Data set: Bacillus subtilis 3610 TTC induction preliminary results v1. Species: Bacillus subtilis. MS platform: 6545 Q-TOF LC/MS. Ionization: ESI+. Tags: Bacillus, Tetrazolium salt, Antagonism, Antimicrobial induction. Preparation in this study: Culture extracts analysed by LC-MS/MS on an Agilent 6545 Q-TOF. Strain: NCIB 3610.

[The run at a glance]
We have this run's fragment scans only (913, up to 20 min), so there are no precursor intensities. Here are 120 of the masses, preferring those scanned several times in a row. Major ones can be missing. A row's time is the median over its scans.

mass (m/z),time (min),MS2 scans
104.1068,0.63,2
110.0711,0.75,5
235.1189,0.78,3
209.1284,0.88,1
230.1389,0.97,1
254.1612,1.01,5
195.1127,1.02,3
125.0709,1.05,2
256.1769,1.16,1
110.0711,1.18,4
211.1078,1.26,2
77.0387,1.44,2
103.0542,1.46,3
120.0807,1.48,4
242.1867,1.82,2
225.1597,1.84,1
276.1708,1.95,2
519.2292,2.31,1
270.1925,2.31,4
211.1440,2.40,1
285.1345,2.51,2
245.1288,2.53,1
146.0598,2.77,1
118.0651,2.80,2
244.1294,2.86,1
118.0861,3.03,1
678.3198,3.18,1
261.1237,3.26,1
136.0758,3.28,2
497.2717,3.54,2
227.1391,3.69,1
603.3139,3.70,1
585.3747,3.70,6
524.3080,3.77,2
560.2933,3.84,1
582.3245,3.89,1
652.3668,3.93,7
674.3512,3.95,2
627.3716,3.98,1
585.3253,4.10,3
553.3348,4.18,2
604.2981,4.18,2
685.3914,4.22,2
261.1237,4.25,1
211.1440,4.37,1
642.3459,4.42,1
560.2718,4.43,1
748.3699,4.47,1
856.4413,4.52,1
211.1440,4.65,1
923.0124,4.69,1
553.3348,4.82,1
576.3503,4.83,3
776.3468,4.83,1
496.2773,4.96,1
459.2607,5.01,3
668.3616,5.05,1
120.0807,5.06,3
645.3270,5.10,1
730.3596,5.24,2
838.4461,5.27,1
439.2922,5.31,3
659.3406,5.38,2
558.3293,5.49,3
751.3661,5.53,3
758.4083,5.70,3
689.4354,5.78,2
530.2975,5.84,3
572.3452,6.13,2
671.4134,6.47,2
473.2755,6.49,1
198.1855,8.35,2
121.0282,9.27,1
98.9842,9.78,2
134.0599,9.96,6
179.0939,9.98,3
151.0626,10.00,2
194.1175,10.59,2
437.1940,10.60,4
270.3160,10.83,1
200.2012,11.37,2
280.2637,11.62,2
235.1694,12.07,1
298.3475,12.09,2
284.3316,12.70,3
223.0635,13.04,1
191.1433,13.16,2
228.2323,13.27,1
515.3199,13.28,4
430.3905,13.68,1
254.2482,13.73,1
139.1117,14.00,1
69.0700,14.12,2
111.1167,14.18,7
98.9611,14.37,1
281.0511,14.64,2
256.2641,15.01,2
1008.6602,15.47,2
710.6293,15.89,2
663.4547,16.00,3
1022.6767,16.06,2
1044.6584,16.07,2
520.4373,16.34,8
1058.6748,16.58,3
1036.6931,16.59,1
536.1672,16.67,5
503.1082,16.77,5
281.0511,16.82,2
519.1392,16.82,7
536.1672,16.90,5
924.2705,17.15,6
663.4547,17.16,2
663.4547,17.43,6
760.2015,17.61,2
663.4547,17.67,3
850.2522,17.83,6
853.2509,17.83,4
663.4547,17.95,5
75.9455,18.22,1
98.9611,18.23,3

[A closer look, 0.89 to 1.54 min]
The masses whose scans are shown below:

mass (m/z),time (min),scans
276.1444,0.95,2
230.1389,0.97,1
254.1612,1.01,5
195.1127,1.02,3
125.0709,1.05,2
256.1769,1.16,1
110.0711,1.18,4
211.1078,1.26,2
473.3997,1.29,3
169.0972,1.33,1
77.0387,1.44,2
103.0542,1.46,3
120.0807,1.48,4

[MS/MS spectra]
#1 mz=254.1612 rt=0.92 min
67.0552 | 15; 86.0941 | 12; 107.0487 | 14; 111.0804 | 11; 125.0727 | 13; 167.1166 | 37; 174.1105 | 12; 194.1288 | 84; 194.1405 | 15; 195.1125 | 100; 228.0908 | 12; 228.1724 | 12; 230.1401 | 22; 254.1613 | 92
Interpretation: Tentative composition C11H20N5O2+. A better scan would help confirm this. Estimated probability 0.72.
Fragment ions:
- m/z 254.1613 C11H20N5O2+ precursor
- m/z 195.1125 C10H15N2O2+
- m/z 194.1405 C9H16N5+
- m/z 194.1288 C10H16N3O+
- m/z 167.1166 C7H13N5+•
- m/z 111.0804 C7H11O+
- m/z 107.0487 C7H7O+
- m/z 67.0552 C5H7+
Ranked candidates for C11H19N5O2 [M+H]+:
- Verpacamide A, NC(N)=NCCCC1NC(=O)C2CCCN2C1=O: 0.24
- other: 0.76

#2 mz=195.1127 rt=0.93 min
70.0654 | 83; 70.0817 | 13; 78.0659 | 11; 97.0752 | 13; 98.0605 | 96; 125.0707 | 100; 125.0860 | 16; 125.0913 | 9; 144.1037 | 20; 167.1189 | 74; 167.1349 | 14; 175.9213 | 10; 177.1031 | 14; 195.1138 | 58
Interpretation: Tentative composition C10H15N2O2+. A better scan would help confirm this. Estimated probability 0.78.
Fragment ions:
- m/z 195.1138 C10H15N2O2+ precursor
- m/z 177.1031 C10H13N2O+
- m/z 125.0707 C6H9N2O+
- m/z 98.0605 C5H8NO+
- m/z 97.0752 C5H9N2+
- m/z 70.0654 C4H8N+

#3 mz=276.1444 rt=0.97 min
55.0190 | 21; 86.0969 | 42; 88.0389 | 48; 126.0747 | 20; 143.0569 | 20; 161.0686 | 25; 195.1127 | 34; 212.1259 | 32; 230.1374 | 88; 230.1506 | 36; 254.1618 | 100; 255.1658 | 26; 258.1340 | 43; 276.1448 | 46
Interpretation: Ion formula C12H22NO6+; adduct and structure open. A better scan would help confirm this.

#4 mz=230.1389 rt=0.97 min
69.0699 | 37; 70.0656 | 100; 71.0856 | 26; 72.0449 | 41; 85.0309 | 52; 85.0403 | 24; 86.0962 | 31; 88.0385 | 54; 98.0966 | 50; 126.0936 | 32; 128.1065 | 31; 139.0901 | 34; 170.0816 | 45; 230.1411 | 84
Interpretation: Ion C11H20NO4+, likely [M+H]+ of C11H19NO4; structure open. Estimated probability 0.81.
Fragment ions:
- m/z 230.1411 C11H20NO4+ precursor
- m/z 170.0816 C8H12NO3+
- m/z 128.1065 C7H14NO+
- m/z 98.0966 C6H12N+
- m/z 88.0385 C3H6NO2+
- m/z 86.0962 C5H12N+
- m/z 72.0449 C3H6NO+
- m/z 71.0856 C5H11+
- m/z 70.0656 C4H8N+
- m/z 69.0699 C5H9+

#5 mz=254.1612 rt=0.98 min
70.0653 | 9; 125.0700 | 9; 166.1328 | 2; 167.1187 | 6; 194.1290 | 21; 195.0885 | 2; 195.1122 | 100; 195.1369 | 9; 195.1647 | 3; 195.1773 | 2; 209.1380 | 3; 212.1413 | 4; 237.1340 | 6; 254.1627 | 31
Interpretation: Ion formula C11H20N5O2+; adduct and structure open. Estimated probability 1.00.
Fragment ions:
- m/z 254.1627 C11H20N5O2+ precursor
- m/z 237.1340 C11H17N4O2+
- m/z 195.1122 C10H15N2O2+
- m/z 194.1290 C10H16N3O+
- m/z 167.1187 C9H15N2O+
- m/z 125.0700 C6H9N2O+
- m/z 70.0653 C4H8N+

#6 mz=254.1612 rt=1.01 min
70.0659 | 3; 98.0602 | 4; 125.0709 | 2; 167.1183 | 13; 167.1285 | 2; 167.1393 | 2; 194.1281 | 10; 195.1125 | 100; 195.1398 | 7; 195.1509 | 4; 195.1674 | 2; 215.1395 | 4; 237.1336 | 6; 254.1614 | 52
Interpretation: [M+H]+ of C11H19N5O2; a weak lead is Verpacamide A, NC(N)=NCCCC1NC(=O)C2CCCN2C1=O or something close to it. Estimated probability 0.59. Likely class: Carboxylic acids and derivatives.
Fragment ions:
- m/z 254.1614 C11H20N5O2+ precursor
- m/z 237.1336 C11H17N4O2+
- m/z 195.1125 C10H15N2O2+
- m/z 194.1281 C10H16N3O+
- m/z 167.1183 C9H15N2O+

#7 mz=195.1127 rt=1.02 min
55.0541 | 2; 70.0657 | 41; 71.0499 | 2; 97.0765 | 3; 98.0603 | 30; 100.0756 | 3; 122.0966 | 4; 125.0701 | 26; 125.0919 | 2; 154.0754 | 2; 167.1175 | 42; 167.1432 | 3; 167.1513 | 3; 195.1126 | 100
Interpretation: Ion formula C10H15N2O2+; adduct and structure open. Estimated probability 1.00. Likely class: Carboxylic acids and derivatives.
Fragment ions:
- m/z 195.1126 C10H15N2O2+ precursor
- m/z 167.1175 C9H15N2O+
- m/z 125.0701 C6H9N2O+
- m/z 122.0966 C8H12N+
- m/z 100.0756 C5H10NO+
- m/z 98.0603 C5H8NO+
- m/z 97.0765 C5H9N2+
- m/z 71.0499 C4H7O+
- m/z 70.0657 C4H8N+

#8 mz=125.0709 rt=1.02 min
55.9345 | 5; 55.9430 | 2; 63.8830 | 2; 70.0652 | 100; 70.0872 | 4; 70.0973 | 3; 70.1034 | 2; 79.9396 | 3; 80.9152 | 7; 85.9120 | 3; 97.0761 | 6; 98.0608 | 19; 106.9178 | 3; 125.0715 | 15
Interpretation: Ion formula C6H9N2O+; adduct and structure open. A better scan would help confirm this. Estimated probability 0.98.
Fragment ions:
- m/z 125.0715 C6H9N2O+ precursor
- m/z 98.0608 C5H8NO+
- m/z 97.0761 C5H9N2+
- m/z 70.0652 C4H8N+
Ranked candidates for C6H8N2O [M+H]+:
- pyrrolidine-2-carbonyl cyanide, N#CC(=O)C1CCCN1: 0.33
- 5,6,7,7a-tetrahydropyrrolo[1,2-c]imidazol-1-one, O=C1N=CN2CCCC12: 0.05
- other: 0.62

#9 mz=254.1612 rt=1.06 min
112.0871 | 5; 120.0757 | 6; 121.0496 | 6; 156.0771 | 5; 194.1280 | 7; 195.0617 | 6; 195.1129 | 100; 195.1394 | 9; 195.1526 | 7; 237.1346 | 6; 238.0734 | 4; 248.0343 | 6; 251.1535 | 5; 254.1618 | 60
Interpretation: Tentative composition C11H20N5O2+. A better scan would help confirm this. Estimated probability 0.70.
Fragment ions:
- m/z 254.1618 C11H20N5O2+ precursor
- m/z 237.1346 C11H17N4O2+
- m/z 195.1129 C10H15N2O2+
- m/z 194.1280 C10H16N3O+
- m/z 156.0771 C6H10N3O2+
- m/z 120.0757 C3H10N3O2+
- m/z 112.0871 C5H10N3+
Ranked candidates for C11H19N5O2 [M+H]+:
- Verpacamide A, NC(N)=NCCCC1NC(=O)C2CCCN2C1=O: 0.24
- other: 0.76

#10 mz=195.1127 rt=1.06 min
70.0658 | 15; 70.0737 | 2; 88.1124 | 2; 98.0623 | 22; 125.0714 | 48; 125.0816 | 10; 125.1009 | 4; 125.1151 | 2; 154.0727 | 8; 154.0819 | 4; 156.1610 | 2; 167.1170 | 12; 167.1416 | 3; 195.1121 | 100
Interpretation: Ion formula C10H15N2O2+; adduct and structure open. A better scan would help confirm this. Estimated probability 0.98.
Fragment ions:
- m/z 195.1121 C10H15N2O2+ precursor
- m/z 167.1170 C9H15N2O+
- m/z 154.0727 C7H10N2O2+•
- m/z 125.0714 C6H9N2O+
- m/z 70.0658 C4H8N+
Ranked candidates for C10H14N2O2 [M+H]+:
- O=C1C2CCCN2C(=O)C2CCCN12: 0.41
- C=CCC1NC(=O)C2CCCN2C1=O: 0.08
- 3,6-bis(prop-2-enyl)piperazine-2,5-dione, C=CCC1NC(=O)C(CC=C)NC1=O: 0.03
- other: 0.48

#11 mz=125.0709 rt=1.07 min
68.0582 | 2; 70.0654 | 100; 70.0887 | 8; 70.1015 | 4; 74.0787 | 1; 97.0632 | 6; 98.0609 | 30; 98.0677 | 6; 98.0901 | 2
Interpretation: Ion C6H9N2O+, likely [M+H]+ of C6H8N2O; structure open. Estimated probability 0.97.
Fragment ions:
- m/z 98.0609 C5H8NO+
- m/z 70.0654 C4H8N+
Ranked candidates:
- piracetam, NC(=O)CN1CCCC1=O as [M+H-H2O]+: 0.13
- N#CCN1C=COCC1 as [M+H]+ (in silico): 0.03
- other: 0.84

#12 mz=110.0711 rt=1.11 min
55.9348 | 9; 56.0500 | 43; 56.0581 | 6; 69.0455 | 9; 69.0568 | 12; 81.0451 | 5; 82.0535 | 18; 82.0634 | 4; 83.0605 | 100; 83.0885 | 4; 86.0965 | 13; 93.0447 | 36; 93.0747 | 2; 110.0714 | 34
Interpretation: Ion formula C5H8N3+; adduct and structure open. Estimated probability 1.00.
Fragment ions:
- m/z 110.0714 C5H8N3+ precursor
- m/z 93.0447 C5H5N2+
- m/z 83.0605 C4H7N2+
- m/z 81.0451 C4H5N2+
- m/z 69.0455 C3H5N2+
- m/z 56.0500 C3H6N+

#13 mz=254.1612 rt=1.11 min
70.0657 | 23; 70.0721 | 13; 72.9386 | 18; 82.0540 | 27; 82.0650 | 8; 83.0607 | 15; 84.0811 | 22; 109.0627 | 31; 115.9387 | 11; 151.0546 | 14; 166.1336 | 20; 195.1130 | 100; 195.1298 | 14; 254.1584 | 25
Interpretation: Ion C11H20N5O2+, likely [M+H]+ of C11H19N5O2; structure open. Estimated probability 0.74.
Fragment ions:
- m/z 254.1584 C11H20N5O2+ precursor
- m/z 195.1130 C10H15N2O2+
- m/z 166.1336 C9H16N3+
- m/z 109.0627 C5H7N3+•
- m/z 84.0811 C5H10N+
- m/z 83.0607 C4H7N2+
- m/z 82.0650 C5H8N+
- m/z 70.0657 C4H8N+
Ranked candidates for C11H19N5O2 [M+H]+:
- Verpacamide A, NC(N)=NCCCC1NC(=O)C2CCCN2C1=O: 0.38
- other: 0.62

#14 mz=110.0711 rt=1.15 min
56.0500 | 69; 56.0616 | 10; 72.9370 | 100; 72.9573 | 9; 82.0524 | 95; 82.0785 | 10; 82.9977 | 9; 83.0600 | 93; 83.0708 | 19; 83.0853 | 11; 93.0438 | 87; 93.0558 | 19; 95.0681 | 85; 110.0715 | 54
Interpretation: Ion C5H8N3+, likely [M+H]+ of C5H7N3; structure open. Estimated probability 0.96.
Fragment ions:
- m/z 110.0715 C5H8N3+ precursor
- m/z 93.0438 C5H5N2+
- m/z 83.0600 C4H7N2+
- m/z 56.0500 C3H6N+
Ranked candidates for C5H7N3 [M+H]+:
- 3,4-diaminopyridine, N=c1cc[nH]cc1N: 0.07
- 4-ethylidene-1H-1,3,5-triazine, CC=C1N=CNC=N1: 0.06
- 2,4-diaminopyridine, Nc1ccnc(N)c1: 0.04
- other: 0.83

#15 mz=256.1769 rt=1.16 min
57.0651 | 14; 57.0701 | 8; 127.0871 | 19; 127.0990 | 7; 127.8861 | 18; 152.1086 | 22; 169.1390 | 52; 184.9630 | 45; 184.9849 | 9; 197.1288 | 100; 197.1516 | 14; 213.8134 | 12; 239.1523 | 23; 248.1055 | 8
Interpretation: No confident formula. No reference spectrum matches.

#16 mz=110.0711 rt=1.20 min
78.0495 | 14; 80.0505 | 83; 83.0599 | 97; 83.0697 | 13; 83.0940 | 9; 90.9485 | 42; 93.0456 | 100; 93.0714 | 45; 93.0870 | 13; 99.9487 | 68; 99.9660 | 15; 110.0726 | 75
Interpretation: Ion C5H8N3+, likely [M+H]+ of C5H7N3; structure open.

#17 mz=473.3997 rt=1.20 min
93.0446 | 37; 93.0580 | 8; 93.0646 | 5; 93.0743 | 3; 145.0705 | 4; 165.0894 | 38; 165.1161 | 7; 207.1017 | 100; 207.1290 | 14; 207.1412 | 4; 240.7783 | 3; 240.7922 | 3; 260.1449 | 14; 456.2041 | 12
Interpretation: alpha-TOCHOPHERYL ACETATE, CC(=O)Oc1c(C)c(C)c2c(c1C)CCC(C)(CCCC(C)CCCC(C)CCCC(C)C)O2 or a close isomer (C31H52O3, [M+H]+).

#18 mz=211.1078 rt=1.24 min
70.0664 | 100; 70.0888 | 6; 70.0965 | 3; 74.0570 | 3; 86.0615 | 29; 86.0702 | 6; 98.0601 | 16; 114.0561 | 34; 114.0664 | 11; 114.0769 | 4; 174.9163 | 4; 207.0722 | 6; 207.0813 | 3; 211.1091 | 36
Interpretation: Tentative composition C10H15N2O3+. This spectrum alone may not be enough to confirm it.

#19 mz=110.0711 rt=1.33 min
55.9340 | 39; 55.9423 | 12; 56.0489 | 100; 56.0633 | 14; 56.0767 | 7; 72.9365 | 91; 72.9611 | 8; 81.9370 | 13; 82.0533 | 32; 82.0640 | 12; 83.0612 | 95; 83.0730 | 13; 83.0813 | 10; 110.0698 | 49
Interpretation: Ion C5H8N3+, likely [M+H]+ of C5H7N3; structure open. Estimated probability 0.79.
Fragment ions:
- m/z 83.0612 C4H7N2+
- m/z 56.0489 C3H6N+

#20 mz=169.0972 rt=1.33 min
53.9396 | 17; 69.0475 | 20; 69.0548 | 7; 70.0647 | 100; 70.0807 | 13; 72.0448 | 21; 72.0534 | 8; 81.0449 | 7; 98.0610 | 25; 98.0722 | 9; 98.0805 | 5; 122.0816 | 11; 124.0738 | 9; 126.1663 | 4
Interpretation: Ion C8H13N2O2+, likely [M+H]+ of C8H12N2O2; structure open. Estimated probability 0.92.
Fragment ions:
- m/z 98.0610 C5H8NO+
- m/z 81.0449 C4H5N2+
- m/z 72.0448 C3H6NO+
- m/z 70.0647 C4H8N+

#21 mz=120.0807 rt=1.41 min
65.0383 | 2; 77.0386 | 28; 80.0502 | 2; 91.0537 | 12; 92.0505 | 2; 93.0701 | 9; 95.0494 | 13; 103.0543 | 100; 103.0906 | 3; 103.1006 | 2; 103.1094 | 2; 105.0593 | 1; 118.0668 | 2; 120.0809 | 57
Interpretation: Ion formula C8H10N+; adduct and structure open. Estimated probability 1.00.
Fragment ions:
- m/z 120.0809 C8H10N+ precursor
- m/z 103.0543 C8H7+
- m/z 93.0701 C7H9+
- m/z 91.0537 C7H7+
- m/z 77.0386 C6H5+

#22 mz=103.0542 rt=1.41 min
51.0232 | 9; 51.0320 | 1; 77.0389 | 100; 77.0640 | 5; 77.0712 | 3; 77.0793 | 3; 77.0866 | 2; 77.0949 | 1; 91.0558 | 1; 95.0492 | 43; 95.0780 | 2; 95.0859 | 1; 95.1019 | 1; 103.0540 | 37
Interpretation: Ion formula C8H7+; adduct and structure open. Estimated probability 1.00.
Fragment ions:
- m/z 103.0540 C8H7+ precursor
- m/z 77.0389 C6H5+
- m/z 51.0232 C4H3+

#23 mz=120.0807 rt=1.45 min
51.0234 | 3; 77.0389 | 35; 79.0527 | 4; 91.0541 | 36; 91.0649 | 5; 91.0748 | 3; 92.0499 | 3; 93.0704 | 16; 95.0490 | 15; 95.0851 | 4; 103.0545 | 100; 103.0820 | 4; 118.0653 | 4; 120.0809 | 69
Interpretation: Ion formula C8H10N+; adduct and structure open. Estimated probability 1.00.
Fragment ions:
- m/z 120.0809 C8H10N+ precursor
- m/z 103.0545 C8H7+
- m/z 93.0704 C7H9+
- m/z 91.0541 C7H7+
- m/z 77.0389 C6H5+

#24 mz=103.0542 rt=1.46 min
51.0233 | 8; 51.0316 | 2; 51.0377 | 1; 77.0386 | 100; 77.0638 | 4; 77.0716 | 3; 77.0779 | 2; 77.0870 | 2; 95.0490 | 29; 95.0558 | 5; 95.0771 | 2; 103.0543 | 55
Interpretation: Ion formula C8H7+; adduct and structure open. Estimated probability 1.00.
Fragment ions:
- m/z 103.0543 C8H7+ precursor
- m/z 77.0386 C6H5+
- m/z 51.0233 C4H3+

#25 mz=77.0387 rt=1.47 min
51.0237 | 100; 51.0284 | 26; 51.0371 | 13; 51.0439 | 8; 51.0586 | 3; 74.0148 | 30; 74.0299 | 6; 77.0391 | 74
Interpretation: Tentative composition C6H5+. A better scan would help confirm this. Estimated probability 0.87.
Fragment ions:
- m/z 77.0391 C6H5+ precursor
- m/z 51.0237 C4H3+

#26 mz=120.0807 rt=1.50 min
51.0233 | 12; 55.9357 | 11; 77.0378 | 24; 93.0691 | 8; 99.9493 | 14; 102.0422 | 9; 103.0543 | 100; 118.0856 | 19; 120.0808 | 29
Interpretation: Ion formula C8H10N+; adduct and structure open. Estimated probability 1.00.
Fragment ions:
- m/z 120.0808 C8H10N+ precursor
- m/z 103.0543 C8H7+
- m/z 93.0691 C7H9+
- m/z 77.0378 C6H5+
- m/z 51.0233 C4H3+

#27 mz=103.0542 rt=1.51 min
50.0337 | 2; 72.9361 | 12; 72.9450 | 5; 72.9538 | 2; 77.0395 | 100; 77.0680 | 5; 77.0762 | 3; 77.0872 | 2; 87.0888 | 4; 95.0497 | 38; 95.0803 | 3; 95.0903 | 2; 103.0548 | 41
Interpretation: Ion formula C8H7+; adduct and structure open. This ion alone may not settle the call. Estimated probability 0.98.
Fragment ions:
- m/z 103.0548 C8H7+ precursor
- m/z 77.0395 C6H5+

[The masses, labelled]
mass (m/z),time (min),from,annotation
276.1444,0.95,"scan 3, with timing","probably C12H22NO6+, though it may just be [M+Na]+ of the molecule that gives 254.1612 (tentatively Verpacamide A or an isomer)"
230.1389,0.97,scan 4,probably C11H19NO4 [M+H]+
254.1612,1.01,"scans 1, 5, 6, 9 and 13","tentatively Verpacamide A or an isomer, C11H19N5O2 [M+H]+"
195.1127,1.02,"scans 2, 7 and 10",tentatively C10H15N2O2+
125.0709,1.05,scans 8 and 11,probably C6H8N2O [M+H]+
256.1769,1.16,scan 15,unassigned
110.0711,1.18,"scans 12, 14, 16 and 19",probably C5H7N3 [M+H]+
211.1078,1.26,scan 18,tentatively C10H15N2O3+
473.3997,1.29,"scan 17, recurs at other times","likely alpha-TOCHOPHERYL ACETATE or an isomer, C31H52O3 [M+H]+ (perhaps background, or a peak's tail)"
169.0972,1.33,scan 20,probably C8H12N2O2 [M+H]+
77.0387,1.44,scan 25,tentatively C6H5+
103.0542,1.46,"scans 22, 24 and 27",C8H7+
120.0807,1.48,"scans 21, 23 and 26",C8H10N+